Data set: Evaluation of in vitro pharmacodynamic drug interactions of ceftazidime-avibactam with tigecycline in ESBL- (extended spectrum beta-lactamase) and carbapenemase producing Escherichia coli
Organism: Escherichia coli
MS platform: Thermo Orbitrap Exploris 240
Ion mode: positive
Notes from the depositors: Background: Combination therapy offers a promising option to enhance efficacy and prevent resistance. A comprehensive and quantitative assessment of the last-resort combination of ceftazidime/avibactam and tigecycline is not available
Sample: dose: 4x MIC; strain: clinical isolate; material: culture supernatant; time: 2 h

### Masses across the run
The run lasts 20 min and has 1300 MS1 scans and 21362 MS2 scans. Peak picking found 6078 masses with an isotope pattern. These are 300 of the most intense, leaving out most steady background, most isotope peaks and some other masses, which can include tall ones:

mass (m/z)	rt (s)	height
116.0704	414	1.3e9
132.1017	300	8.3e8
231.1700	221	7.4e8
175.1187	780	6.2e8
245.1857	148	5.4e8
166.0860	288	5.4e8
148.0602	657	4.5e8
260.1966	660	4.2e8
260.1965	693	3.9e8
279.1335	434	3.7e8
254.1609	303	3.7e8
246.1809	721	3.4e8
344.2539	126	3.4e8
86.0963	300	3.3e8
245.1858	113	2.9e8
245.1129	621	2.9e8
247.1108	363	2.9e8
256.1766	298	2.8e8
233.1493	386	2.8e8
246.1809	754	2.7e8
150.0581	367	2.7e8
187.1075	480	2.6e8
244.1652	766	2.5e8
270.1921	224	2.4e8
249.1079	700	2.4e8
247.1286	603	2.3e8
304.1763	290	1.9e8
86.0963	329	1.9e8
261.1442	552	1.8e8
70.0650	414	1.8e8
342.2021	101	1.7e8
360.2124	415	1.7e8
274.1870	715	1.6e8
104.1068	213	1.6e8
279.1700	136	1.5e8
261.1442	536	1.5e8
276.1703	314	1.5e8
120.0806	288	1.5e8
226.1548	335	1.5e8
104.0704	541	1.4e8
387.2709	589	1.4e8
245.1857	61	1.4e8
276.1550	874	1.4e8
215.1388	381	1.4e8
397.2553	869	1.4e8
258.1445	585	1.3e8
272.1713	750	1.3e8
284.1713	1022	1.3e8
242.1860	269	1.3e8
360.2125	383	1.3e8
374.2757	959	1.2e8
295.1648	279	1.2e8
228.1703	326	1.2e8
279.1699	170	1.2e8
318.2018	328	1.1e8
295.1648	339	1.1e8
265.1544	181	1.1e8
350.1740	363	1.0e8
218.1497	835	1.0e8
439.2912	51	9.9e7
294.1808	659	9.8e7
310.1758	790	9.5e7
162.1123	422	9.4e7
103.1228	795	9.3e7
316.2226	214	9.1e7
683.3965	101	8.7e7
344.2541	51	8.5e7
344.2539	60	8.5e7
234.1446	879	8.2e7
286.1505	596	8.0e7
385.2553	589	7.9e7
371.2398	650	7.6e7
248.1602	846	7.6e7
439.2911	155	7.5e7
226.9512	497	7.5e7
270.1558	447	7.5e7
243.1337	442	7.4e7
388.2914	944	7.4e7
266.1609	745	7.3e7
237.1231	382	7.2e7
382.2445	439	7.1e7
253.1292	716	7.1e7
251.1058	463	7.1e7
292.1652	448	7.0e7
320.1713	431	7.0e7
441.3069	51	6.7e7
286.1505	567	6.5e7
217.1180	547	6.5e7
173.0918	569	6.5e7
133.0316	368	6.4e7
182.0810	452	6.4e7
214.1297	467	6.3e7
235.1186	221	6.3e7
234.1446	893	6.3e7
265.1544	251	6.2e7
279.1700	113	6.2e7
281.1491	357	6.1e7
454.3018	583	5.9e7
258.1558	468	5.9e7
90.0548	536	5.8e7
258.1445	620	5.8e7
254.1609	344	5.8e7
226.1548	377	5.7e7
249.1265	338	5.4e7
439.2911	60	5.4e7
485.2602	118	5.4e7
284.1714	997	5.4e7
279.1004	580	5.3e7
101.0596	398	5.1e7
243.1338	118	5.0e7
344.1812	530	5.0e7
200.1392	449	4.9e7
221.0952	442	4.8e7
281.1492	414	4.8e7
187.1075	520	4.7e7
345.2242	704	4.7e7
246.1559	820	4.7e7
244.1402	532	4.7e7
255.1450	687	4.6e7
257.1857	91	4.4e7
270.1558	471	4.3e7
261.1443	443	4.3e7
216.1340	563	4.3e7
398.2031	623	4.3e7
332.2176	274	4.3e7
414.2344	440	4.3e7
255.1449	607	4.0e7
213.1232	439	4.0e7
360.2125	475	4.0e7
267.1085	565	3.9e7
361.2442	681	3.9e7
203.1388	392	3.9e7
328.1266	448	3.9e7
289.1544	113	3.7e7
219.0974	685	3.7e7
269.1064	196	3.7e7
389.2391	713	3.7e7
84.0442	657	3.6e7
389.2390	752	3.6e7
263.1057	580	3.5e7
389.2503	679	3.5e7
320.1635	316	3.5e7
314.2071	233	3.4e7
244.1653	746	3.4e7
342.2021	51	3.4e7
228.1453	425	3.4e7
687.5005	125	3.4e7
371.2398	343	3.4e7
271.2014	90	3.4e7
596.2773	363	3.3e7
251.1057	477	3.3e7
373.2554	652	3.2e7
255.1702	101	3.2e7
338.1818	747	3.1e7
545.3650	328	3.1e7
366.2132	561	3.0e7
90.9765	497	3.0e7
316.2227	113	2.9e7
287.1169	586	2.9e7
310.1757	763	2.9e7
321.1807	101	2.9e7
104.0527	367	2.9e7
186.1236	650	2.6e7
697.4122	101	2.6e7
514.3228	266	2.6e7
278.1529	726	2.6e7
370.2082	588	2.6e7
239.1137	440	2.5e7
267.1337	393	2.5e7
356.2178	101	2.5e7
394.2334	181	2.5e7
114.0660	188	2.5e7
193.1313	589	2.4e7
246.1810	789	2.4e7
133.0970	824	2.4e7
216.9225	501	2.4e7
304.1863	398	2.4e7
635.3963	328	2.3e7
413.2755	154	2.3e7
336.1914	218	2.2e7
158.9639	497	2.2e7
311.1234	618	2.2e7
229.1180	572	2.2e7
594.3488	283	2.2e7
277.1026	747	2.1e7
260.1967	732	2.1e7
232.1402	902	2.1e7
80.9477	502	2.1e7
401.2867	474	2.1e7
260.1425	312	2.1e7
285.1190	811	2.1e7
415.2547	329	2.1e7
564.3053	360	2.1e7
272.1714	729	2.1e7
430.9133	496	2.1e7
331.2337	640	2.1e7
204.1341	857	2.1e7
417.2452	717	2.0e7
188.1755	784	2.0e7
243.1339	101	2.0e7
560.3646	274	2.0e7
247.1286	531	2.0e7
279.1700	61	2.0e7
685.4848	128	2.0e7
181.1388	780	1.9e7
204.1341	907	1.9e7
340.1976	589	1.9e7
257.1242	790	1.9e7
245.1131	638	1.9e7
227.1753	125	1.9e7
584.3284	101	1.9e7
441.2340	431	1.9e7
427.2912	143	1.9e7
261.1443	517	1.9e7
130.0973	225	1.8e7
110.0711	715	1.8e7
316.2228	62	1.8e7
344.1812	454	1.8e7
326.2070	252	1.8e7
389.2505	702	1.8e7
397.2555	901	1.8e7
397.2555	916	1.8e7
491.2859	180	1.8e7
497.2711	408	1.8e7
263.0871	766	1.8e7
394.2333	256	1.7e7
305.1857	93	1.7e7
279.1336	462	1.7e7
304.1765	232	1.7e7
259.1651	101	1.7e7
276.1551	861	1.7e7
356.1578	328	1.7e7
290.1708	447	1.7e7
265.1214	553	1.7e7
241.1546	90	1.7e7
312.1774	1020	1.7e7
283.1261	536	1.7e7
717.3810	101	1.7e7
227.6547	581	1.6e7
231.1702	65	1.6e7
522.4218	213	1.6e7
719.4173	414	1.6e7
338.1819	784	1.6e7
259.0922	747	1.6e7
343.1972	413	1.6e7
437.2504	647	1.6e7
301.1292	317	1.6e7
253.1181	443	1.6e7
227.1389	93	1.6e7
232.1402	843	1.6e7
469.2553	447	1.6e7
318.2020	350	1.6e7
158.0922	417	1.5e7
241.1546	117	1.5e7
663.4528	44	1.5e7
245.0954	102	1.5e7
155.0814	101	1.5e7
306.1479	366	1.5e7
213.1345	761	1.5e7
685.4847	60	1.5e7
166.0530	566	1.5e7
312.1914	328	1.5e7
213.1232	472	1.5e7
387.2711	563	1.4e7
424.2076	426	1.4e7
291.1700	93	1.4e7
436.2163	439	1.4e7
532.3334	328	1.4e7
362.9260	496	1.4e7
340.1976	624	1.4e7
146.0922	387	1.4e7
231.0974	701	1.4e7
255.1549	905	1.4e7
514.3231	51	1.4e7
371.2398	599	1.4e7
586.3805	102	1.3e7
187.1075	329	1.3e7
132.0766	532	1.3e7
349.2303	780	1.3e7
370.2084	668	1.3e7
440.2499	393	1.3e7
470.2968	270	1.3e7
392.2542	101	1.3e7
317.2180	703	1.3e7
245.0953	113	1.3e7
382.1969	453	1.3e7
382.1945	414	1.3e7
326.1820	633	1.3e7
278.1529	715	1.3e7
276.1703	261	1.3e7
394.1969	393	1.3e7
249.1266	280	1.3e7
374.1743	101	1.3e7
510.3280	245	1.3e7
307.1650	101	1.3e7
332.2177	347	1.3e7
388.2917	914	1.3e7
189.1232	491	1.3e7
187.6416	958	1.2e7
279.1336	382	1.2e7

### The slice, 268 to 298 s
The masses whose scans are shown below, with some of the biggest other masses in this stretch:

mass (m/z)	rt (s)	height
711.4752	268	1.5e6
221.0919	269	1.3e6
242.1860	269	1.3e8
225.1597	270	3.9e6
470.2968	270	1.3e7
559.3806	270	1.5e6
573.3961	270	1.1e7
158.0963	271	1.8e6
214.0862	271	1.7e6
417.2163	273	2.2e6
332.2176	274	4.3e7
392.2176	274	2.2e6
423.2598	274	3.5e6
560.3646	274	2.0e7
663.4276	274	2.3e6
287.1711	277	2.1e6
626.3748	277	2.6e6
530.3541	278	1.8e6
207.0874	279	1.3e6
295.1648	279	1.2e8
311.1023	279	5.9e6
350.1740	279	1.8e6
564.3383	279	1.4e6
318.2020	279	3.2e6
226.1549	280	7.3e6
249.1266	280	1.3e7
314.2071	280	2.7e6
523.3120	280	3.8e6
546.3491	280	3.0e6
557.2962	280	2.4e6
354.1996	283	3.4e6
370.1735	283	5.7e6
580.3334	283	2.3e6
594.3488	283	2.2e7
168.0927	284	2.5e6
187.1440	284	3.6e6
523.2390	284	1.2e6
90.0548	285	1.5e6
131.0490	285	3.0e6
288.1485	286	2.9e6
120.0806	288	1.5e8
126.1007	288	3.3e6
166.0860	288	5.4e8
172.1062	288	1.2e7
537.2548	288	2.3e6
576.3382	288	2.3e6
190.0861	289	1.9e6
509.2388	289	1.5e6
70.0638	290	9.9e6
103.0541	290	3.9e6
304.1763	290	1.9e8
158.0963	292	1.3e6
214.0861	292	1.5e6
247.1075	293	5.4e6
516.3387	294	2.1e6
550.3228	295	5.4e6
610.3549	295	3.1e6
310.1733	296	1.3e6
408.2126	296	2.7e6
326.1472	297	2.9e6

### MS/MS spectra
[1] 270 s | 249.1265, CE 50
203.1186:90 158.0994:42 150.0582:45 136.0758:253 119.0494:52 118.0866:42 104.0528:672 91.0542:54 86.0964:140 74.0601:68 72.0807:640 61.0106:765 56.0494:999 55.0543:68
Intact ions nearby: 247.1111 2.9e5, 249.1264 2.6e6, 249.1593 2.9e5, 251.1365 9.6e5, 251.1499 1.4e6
Formula C10H20N2O3S, ion [M+H]+. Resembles met-val (CSCCC(N)C(=O)NC(C(=O)O)C(C)C) but not peak for peak; possibly an isomer.
Fragment ions:
  55.0543: C4H7+
  56.0494: C3H6N+
  61.0106: C2H5S+
  72.0807: C4H10N+
  74.0601: C3H8NO+
  86.0964: C5H12N+
  104.0528: C4H10NS+
  118.0866: C5H12NO2+
  136.0758: C8H10NO+
  158.0994: C8H16NS+ loss of C2H5NO3

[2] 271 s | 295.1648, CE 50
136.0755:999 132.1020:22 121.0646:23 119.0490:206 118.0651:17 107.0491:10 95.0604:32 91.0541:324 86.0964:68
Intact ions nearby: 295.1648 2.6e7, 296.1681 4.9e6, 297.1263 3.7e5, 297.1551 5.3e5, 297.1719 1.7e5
[M+H]+ of C15H22N2O4: H-Tyr-Leu-OH, CC(C)CC(NC(=O)C(N)Cc1ccc(O)cc1)C(=O)O, or an isomer much like it. Class: Carboxylic acids and derivatives.
Chance of each structure for C15H22N2O4 [M+H]+:
  H-Tyr-Leu-OH, CC(C)CC(NC(=O)C(N)Cc1ccc(O)cc1)C(=O)O (40%)
  H-Tyr-Ile-OH, CCC(C)C(NC(=O)C(N)Cc1ccc(O)cc1)C(=O)O (9%)
  other (51%)
Fragment ions:
  86.0964: C5H12N+
  91.0541: C7H7+
  119.0490: C8H7O+
  136.0755: C8H10NO+

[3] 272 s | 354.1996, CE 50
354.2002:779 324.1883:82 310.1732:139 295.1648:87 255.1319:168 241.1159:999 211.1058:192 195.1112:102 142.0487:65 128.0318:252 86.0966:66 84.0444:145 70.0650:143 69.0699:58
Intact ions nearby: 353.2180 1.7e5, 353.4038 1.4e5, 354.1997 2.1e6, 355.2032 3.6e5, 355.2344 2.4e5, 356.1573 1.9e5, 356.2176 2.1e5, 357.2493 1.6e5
Ion C15H29N3NaO5+, likely [M+Na]+ of C15H29N3O5; structure open.
Chance of each structure for C15H29N3O5 [M+Na]+:
  Ile-Ser-Ile, CCC(C)C(N)C(=O)NC(CO)C(=O)NC(C(=O)O)C(C)CC (12%)
  other (88%)
Fragment ions:
  69.0699: C5H9+
  70.0650: C4H8N+
  84.0444: C4H6NO+
  86.0966: C5H12N+
  128.0318: C3H7NNaO3+
  195.1112: C8H16N2NaO2+
  211.1058: C8H16N2NaO3+
  241.1159: C9H18N2NaO4+
  255.1319: C10H20N2NaO4+ loss of C5H9NO
  295.1648: C15H23N2O4+
  310.1732: C13H25N3NaO4+ loss of C2H4O
  324.1883: C14H27N3NaO4+ loss of CH2O
  354.2002: precursor

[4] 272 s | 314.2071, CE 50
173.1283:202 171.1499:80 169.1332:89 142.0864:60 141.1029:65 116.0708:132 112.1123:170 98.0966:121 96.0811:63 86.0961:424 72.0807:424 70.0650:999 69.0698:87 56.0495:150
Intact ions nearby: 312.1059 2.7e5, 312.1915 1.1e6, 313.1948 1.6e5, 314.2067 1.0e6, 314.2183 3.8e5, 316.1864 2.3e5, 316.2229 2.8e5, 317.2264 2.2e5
Ion C15H28N3O4+, likely [M+H]+ of C15H27N3O4; structure open. Class: Carboxylic acids and derivatives.
Chance of each structure for C15H27N3O4 [M+H]+:
  Val-Val-Pro, CC(C)C(N)C(=O)NC(C(=O)N1CCCC1C(=O)O)C(C)C (45%)
  other (55%)
Fragment ions:
  56.0495: C3H6N+
  69.0698: C5H9+
  70.0650: C4H8N+
  72.0807: C4H10N+
  86.0961: C5H12N+
  96.0811: C6H10N+
  98.0966: C6H12N+
  112.1123: C7H14N+
  116.0708: C5H10NO2+
  141.1029: C7H13N2O+
  142.0864: C7H12NO2+
  169.1332: C9H17N2O+
  171.1499: C9H19N2O+
  173.1283: C8H17N2O2+

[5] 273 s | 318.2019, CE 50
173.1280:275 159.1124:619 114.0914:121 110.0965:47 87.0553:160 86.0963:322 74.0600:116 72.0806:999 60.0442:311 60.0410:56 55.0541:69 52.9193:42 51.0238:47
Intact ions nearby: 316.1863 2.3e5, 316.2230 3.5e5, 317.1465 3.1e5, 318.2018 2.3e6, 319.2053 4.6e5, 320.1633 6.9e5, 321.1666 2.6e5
Ion C14H28N3O5+, likely [M+H]+ of C14H27N3O5; structure open. Class: Carboxylic acids and derivatives.
Chance of each structure for C14H27N3O5 [M+H]+:
  Ser-Val-Leu, CC(C)CC(NC(=O)C(NC(=O)C(N)CO)C(C)C)C(=O)O (12%)
  Ser-Leu-Val, CC(C)CC(NC(=O)C(N)CO)C(=O)NC(C(=O)O)C(C)C (6%)
  Ser-Val-Ile, CCC(C)C(NC(=O)C(NC(=O)C(N)CO)C(C)C)C(=O)O (4%)
  other (78%)
Fragment ions:
  51.0238: C4H3+
  55.0541: C4H7+
  60.0442: C2H6NO+
  72.0806: C4H10N+
  74.0600: C3H8NO+
  86.0963: C5H12N+
  87.0553: C3H7N2O+
  110.0965: C7H12N+
  114.0914: C6H12NO+
  159.1124: C7H15N2O2+
  173.1280: C8H17N2O2+

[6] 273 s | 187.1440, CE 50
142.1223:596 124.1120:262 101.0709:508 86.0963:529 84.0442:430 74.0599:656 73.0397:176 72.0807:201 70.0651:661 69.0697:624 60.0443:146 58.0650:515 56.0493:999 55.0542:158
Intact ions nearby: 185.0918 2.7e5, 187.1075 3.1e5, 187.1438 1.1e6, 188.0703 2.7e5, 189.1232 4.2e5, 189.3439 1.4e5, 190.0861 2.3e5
Ion formula C9H19N2O2+; adduct and structure open.
Fragment ions:
  55.0542: C4H7+
  56.0493: C3H6N+
  58.0650: C3H8N+
  60.0443: C2H6NO+
  69.0697: C5H9+
  70.0651: C4H8N+
  72.0807: C4H10N+
  73.0397: C2H5N2O+
  74.0599: C3H8NO+
  84.0442: C4H6NO+
  86.0963: C5H12N+
  101.0709: C4H9N2O+ loss of C5H10O
  124.1120: C8H14N+ loss of CH5NO2
  142.1223: C8H16NO+ loss of CH3NO

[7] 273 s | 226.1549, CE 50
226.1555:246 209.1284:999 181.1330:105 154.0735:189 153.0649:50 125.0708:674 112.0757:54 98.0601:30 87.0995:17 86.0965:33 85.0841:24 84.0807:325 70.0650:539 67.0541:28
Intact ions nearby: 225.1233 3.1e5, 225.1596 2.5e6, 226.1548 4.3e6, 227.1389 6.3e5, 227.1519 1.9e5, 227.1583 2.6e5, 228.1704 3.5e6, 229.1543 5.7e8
Ion C11H20N3O2+, likely [M+H]+ of C11H19N3O2; structure open. Class: Carboxylic acids and derivatives.
Fragment ions:
  70.0650: C4H8N+
  84.0807: C5H10N+
  112.0757: C6H10NO+
  125.0708: C6H9N2O+
  153.0649: C7H9N2O2+ loss of C4H11N
  154.0735: C7H10N2O2+•
  181.1330: C10H17N2O+ loss of CH3NO
  209.1284: C11H17N2O2+ loss of NH3
  226.1555: precursor

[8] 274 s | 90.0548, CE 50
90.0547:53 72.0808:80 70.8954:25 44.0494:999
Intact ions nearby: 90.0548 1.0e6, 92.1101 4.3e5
Ion formula C3H8NO2+; adduct and structure open. May be an in-source fragment.
Fragment ions:
  44.0494: C2H6N+ loss of CH2O2
  90.0547: precursor

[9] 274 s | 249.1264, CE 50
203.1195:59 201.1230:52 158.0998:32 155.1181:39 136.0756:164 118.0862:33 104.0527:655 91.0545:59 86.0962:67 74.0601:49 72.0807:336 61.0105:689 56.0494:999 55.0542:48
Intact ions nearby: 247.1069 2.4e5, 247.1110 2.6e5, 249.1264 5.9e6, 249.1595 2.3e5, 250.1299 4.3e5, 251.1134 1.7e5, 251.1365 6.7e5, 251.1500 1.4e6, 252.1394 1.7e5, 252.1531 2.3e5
C10H20N2O3S, [M+H]+: met-val or an isomer (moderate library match). CSCCC(N)C(=O)NC(C(=O)O)C(C)C.
Fragment ions:
  55.0542: C4H7+
  56.0494: C3H6N+
  61.0105: C2H5S+
  72.0807: C4H10N+
  74.0601: C3H8NO+
  86.0962: C5H12N+
  104.0527: C4H10NS+
  118.0862: C5H12NO2+
  136.0756: C8H10NO+
  155.1181: C8H15N2O+ loss of C2H6O2S
  158.0998: C8H16NS+ loss of C2H5NO3
  201.1230: C9H17N2O3+ loss of CH4S

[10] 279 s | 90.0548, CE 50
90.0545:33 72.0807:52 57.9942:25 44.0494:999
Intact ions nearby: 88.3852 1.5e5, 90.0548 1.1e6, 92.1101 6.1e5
Ion formula C3H8NO2+; adduct and structure open. May be an in-source fragment.
Fragment ions:
  44.0494: C2H6N+ loss of CH2O2
  90.0545: precursor

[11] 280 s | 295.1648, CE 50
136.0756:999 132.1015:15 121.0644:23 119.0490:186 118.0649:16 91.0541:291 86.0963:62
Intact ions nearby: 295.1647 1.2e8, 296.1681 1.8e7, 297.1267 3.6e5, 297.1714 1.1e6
Ion formula C15H23N2O4+; adduct and structure open. Class: Carboxylic acids and derivatives.
Fragment ions:
  86.0963: C5H12N+
  91.0541: C7H7+
  119.0490: C8H7O+
  136.0756: C8H10NO+

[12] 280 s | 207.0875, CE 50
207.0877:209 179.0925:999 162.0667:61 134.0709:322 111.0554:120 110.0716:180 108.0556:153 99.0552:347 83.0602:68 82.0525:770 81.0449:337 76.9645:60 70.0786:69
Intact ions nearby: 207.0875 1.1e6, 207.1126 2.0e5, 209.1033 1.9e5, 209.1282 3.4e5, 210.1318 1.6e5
Ion formula C9H11N4O2+; adduct and structure open.
Fragment ions:
  81.0449: C4H5N2+
  83.0602: C4H7N2+
  99.0552: C4H7N2O+
  108.0556: C5H6N3+ loss of C4H5NO2
  110.0716: C5H8N3+ loss of C4H3NO2
  111.0554: C5H7N2O+ loss of C4H4N2O
  134.0709: C7H8N3+ loss of C2H3NO2
  162.0667: C8H8N3O+ loss of CH3NO
  179.0925: C8H11N4O+ loss of CO
  207.0877: precursor

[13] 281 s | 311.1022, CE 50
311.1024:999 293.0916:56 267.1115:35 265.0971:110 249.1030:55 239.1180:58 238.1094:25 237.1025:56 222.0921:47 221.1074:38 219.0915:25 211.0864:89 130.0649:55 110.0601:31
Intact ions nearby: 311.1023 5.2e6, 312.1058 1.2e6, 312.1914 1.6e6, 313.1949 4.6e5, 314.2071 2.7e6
Ion formula C17H15N2O4+; adduct and structure open.
Fragment ions:
  110.0601: C6H8NO+
  130.0649: C9H8N+
  211.0864: C13H11N2O+
  219.0915: C15H11N2+ loss of C2H4O4
  221.1074: C15H13N2+ loss of C2H2O4
  222.0921: C15H12NO+ loss of C2H3NO3
  237.1025: C15H13N2O+ loss of C2H2O3
  238.1094: C15H14N2O+•
  239.1180: C15H15N2O+ loss of C2O3
  249.1030: C16H13N2O+ loss of CH2O3
  265.0971: C16H13N2O2+ loss of CH2O2
  293.0916: C17H13N2O3+ loss of H2O
  311.1024: precursor

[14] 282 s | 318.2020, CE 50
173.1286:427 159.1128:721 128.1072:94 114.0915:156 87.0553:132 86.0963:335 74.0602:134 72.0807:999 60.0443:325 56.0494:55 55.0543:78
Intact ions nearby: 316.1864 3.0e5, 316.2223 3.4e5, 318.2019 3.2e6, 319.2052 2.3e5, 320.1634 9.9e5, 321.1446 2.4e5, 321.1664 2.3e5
Ion C14H28N3O5+, likely [M+H]+ of C14H27N3O5; structure open.
Chance of each structure for C14H27N3O5 [M+H]+:
  Ser-Val-Leu, CC(C)CC(NC(=O)C(NC(=O)C(N)CO)C(C)C)C(=O)O (12%)
  Ser-Leu-Val, CC(C)CC(NC(=O)C(N)CO)C(=O)NC(C(=O)O)C(C)C (6%)
  Ser-Val-Ile, CCC(C)C(NC(=O)C(NC(=O)C(N)CO)C(C)C)C(=O)O (4%)
  other (78%)
Fragment ions:
  55.0543: C4H7+
  56.0494: C3H6N+
  60.0443: C2H6NO+
  72.0807: C4H10N+
  74.0602: C3H8NO+
  86.0963: C5H12N+
  87.0553: C3H7N2O+
  114.0915: C6H12NO+
  128.1072: C7H14NO+
  159.1128: C7H15N2O2+
  173.1286: C8H17N2O2+

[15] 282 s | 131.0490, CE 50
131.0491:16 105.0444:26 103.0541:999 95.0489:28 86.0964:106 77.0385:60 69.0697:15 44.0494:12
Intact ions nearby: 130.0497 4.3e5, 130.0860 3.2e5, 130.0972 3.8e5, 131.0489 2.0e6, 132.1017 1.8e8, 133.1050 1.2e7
Precursor ion composition C9H7O+; no structure assigned.
Fragment ions:
  77.0385: C6H5+ loss of C3H2O
  103.0541: C8H7+ loss of CO
  131.0491: precursor

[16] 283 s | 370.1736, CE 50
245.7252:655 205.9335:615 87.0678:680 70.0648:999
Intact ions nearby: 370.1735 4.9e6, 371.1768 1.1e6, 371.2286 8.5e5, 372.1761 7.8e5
Elutes with scan 3, and together they fit one molecule, C15H29N3O5, as [M+Na]+ there and [M+K]+ here. The ion is then C15H29KN3O5+.
Fragment ions:
  70.0648: C4H8N+

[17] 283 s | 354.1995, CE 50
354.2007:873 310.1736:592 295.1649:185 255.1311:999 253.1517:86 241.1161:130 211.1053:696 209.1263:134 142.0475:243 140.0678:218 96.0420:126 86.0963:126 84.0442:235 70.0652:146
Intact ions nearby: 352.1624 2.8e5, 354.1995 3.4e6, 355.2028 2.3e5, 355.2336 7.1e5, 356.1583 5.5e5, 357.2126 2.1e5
Ion C15H29N3NaO5+, likely [M+Na]+ of C15H29N3O5; structure open.
Fragment ions:
  70.0652: C4H8N+
  84.0442: C4H6NO+
  86.0963: C5H12N+
  96.0420: C3H7NNaO+
  140.0678: C5H11NNaO2+
  142.0475: C4H9NNaO3+
  209.1263: C9H18N2NaO2+
  211.1053: C8H16N2NaO3+
  241.1161: C9H18N2NaO4+
  253.1517: C11H22N2NaO3+
  255.1311: C10H20N2NaO4+ loss of C5H9NO
  295.1649: C15H23N2O4+
  310.1736: C13H25N3NaO4+ loss of C2H4O
  354.2007: precursor

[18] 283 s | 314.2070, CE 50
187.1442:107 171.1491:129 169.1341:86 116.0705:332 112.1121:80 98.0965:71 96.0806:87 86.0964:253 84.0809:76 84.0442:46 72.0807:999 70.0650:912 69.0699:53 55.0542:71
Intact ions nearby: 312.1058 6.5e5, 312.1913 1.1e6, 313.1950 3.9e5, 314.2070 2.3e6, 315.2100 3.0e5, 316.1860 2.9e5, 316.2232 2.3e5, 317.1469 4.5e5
Ion C15H28N3O4+, likely [M+H]+ of C15H27N3O4; structure open. Class: Carboxylic acids and derivatives.
Chance of each structure for C15H27N3O4 [M+H]+:
  Val-Val-Pro, CC(C)C(N)C(=O)NC(C(=O)N1CCCC1C(=O)O)C(C)C (45%)
  other (55%)
Fragment ions:
  55.0542: C4H7+
  69.0699: C5H9+
  70.0650: C4H8N+
  72.0807: C4H10N+
  84.0442: C4H6NO+
  84.0809: C5H10N+
  86.0964: C5H12N+
  96.0806: C6H10N+
  98.0965: C6H12N+
  112.1121: C7H14N+
  116.0705: C5H10NO2+
  169.1341: C9H17N2O+
  171.1491: C9H19N2O+
  187.1442: C9H19N2O2+

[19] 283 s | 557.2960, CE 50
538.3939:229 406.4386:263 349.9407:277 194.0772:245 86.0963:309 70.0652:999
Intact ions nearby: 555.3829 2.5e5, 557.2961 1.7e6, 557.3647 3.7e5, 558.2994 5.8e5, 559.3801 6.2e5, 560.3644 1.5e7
Small ions: 86.0963 C5H12N+, 70.0652 C4H8N+. Ranked ion formulas (unconfirmed): C35H39F2N2O2+, score 0.38. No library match.

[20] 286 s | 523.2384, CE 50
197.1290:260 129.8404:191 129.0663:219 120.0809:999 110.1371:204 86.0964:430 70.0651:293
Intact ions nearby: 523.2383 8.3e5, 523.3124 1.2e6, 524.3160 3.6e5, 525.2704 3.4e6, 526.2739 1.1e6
Ion formula C24H35N4O9+; adduct and structure open.
Fragment ions:
  70.0651: C4H8N+
  86.0964: C5H12N+
  120.0809: C8H10N+
  129.0663: C5H9N2O2+
  197.1290: C10H17N2O2+

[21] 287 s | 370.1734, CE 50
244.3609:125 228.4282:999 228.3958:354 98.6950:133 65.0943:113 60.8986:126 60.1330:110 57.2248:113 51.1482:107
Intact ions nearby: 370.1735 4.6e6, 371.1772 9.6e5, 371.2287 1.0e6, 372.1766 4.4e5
This mass peaks at the same time as that of scan 3, and the two masses fit one molecule, C15H29N3O5, as [M+Na]+ there and [M+K]+ here. The ion is then C15H29KN3O5+.

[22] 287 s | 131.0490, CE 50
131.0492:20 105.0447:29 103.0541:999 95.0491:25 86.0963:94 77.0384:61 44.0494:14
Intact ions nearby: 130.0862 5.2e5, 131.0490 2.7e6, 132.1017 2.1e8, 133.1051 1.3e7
Ion formula C9H7O+; adduct and structure open.
Fragment ions:
  77.0384: C6H5+ loss of C3H2O
  103.0541: C8H7+ loss of CO
  131.0492: precursor

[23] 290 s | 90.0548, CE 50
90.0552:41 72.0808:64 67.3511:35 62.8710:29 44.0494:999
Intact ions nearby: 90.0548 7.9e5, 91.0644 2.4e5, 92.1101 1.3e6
Ion formula C3H8NO2+; adduct and structure open. Class: Carboxylic acids and derivatives. May be an in-source fragment.
Fragment ions:
  44.0494: C2H6N+ loss of CH2O2
  90.0552: precursor

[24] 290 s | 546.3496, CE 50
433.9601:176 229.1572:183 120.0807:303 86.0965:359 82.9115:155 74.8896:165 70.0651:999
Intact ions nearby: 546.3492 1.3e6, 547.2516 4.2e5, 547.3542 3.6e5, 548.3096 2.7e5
Small ions: 120.0807 C8H10N+, 86.0965 C5H12N+, 70.0651 C4H8N+. No formula scored well. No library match.

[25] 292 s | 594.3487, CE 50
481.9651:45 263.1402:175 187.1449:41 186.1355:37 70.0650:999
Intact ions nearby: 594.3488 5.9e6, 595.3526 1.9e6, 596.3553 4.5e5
Best ion formula, uncertain: C29H48N5O8+.
Fragment ions:
  70.0650: C4H8N+
  187.1449: C9H19N2O2+

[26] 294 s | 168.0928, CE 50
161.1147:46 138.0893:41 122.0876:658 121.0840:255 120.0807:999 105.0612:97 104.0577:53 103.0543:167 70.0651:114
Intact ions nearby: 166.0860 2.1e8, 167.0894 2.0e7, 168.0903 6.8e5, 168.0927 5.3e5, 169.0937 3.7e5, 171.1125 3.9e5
Likely Phenylalanine, NC(Cc1ccccc1)C(=O)O (C9H11NO2, [M+H]+). Class: Carboxylic acids and derivatives. What was isolated is the M+2 isotope of that ion.

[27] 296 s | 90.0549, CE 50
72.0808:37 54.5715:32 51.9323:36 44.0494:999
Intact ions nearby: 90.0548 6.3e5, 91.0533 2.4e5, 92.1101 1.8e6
Ion formula C3H8NO2+; adduct and structure open. May be an in-source fragment.
Fragment ions:
  44.0494: C2H6N+ loss of CH2O2

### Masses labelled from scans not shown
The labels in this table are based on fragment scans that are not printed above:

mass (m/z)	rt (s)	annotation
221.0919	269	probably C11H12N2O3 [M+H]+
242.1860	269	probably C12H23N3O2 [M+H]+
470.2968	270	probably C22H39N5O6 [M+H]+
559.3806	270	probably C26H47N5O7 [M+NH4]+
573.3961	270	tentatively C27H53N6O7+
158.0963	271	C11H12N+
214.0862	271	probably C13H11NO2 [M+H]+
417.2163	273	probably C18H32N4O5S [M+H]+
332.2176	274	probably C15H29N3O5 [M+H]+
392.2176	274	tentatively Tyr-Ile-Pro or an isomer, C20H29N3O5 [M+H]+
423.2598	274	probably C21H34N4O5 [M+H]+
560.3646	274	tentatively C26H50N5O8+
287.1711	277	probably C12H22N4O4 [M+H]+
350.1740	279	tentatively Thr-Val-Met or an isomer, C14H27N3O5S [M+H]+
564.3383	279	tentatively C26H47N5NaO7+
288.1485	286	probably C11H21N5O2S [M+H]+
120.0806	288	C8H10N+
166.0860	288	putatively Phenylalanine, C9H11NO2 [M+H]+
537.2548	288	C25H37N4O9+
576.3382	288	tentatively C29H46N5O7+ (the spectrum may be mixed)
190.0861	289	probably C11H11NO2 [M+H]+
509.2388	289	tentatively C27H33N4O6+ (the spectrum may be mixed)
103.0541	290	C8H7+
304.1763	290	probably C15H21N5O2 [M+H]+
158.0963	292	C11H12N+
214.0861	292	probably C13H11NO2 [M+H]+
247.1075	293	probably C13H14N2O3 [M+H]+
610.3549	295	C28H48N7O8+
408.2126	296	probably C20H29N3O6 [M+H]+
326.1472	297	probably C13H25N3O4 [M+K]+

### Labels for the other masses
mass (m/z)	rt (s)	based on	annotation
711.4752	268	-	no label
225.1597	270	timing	probably [M+H-NH3]+ of the molecule that gives 242.1860 (C12H23N3O2)
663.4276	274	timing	probably [2M+H]+ of the molecule that gives 332.2176 (C15H29N3O5)
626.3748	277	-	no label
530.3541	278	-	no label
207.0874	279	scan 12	C9H11N4O2+
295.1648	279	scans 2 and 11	H-Tyr-Leu-OH or an isomer, C15H22N2O4 [M+H]+
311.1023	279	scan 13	C17H15N2O4+
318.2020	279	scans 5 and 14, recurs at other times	probably C14H27N3O5 [M+H]+ (perhaps background, or a peak's tail)
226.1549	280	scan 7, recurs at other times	probably C11H19N3O2 [M+H]+ (perhaps background, or a peak's tail)
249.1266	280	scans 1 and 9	tentatively met-val or an isomer, C10H20N2O3S [M+H]+
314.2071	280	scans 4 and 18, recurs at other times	probably C15H27N3O4 [M+H]+ (perhaps background, or a peak's tail)
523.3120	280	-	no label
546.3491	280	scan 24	no label
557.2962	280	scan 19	no label
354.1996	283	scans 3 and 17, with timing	probably [M+Na]+ of the molecule that gives 370.1735 (C15H29N3O5)
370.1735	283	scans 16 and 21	probably C15H29N3O5 [M+K]+
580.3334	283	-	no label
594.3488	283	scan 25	tentatively C29H48N5O8+
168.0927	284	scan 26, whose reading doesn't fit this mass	no label
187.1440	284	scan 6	C9H19N2O2+
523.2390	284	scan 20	C24H35N4O9+
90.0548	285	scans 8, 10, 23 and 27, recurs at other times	C3H8NO2+ (perhaps background, or a peak's tail)
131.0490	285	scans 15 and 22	C9H7O+
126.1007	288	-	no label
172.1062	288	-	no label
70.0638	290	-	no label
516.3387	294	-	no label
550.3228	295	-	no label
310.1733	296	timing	probably [M+Na]+ of the molecule that gives 326.1472 (C13H25N3O4)

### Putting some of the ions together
- At 269 s, 2 masses probably come from one molecule, C12H23N3O2: 242.1860 [M+H]+ and 225.1597 [M+H-NH3]+.
- At 274 s, 2 masses probably come from one molecule, C15H29N3O5: 332.2176 [M+H]+ and 663.4276 [2M+H]+.
- At 283 s, 2 masses probably come from one molecule, C15H29N3O5: 370.1735 [M+K]+ and 354.1996 [M+Na]+.
- At 297 s, 2 masses probably come from one molecule, C13H25N3O4: 326.1472 [M+K]+ and 310.1733 [M+Na]+.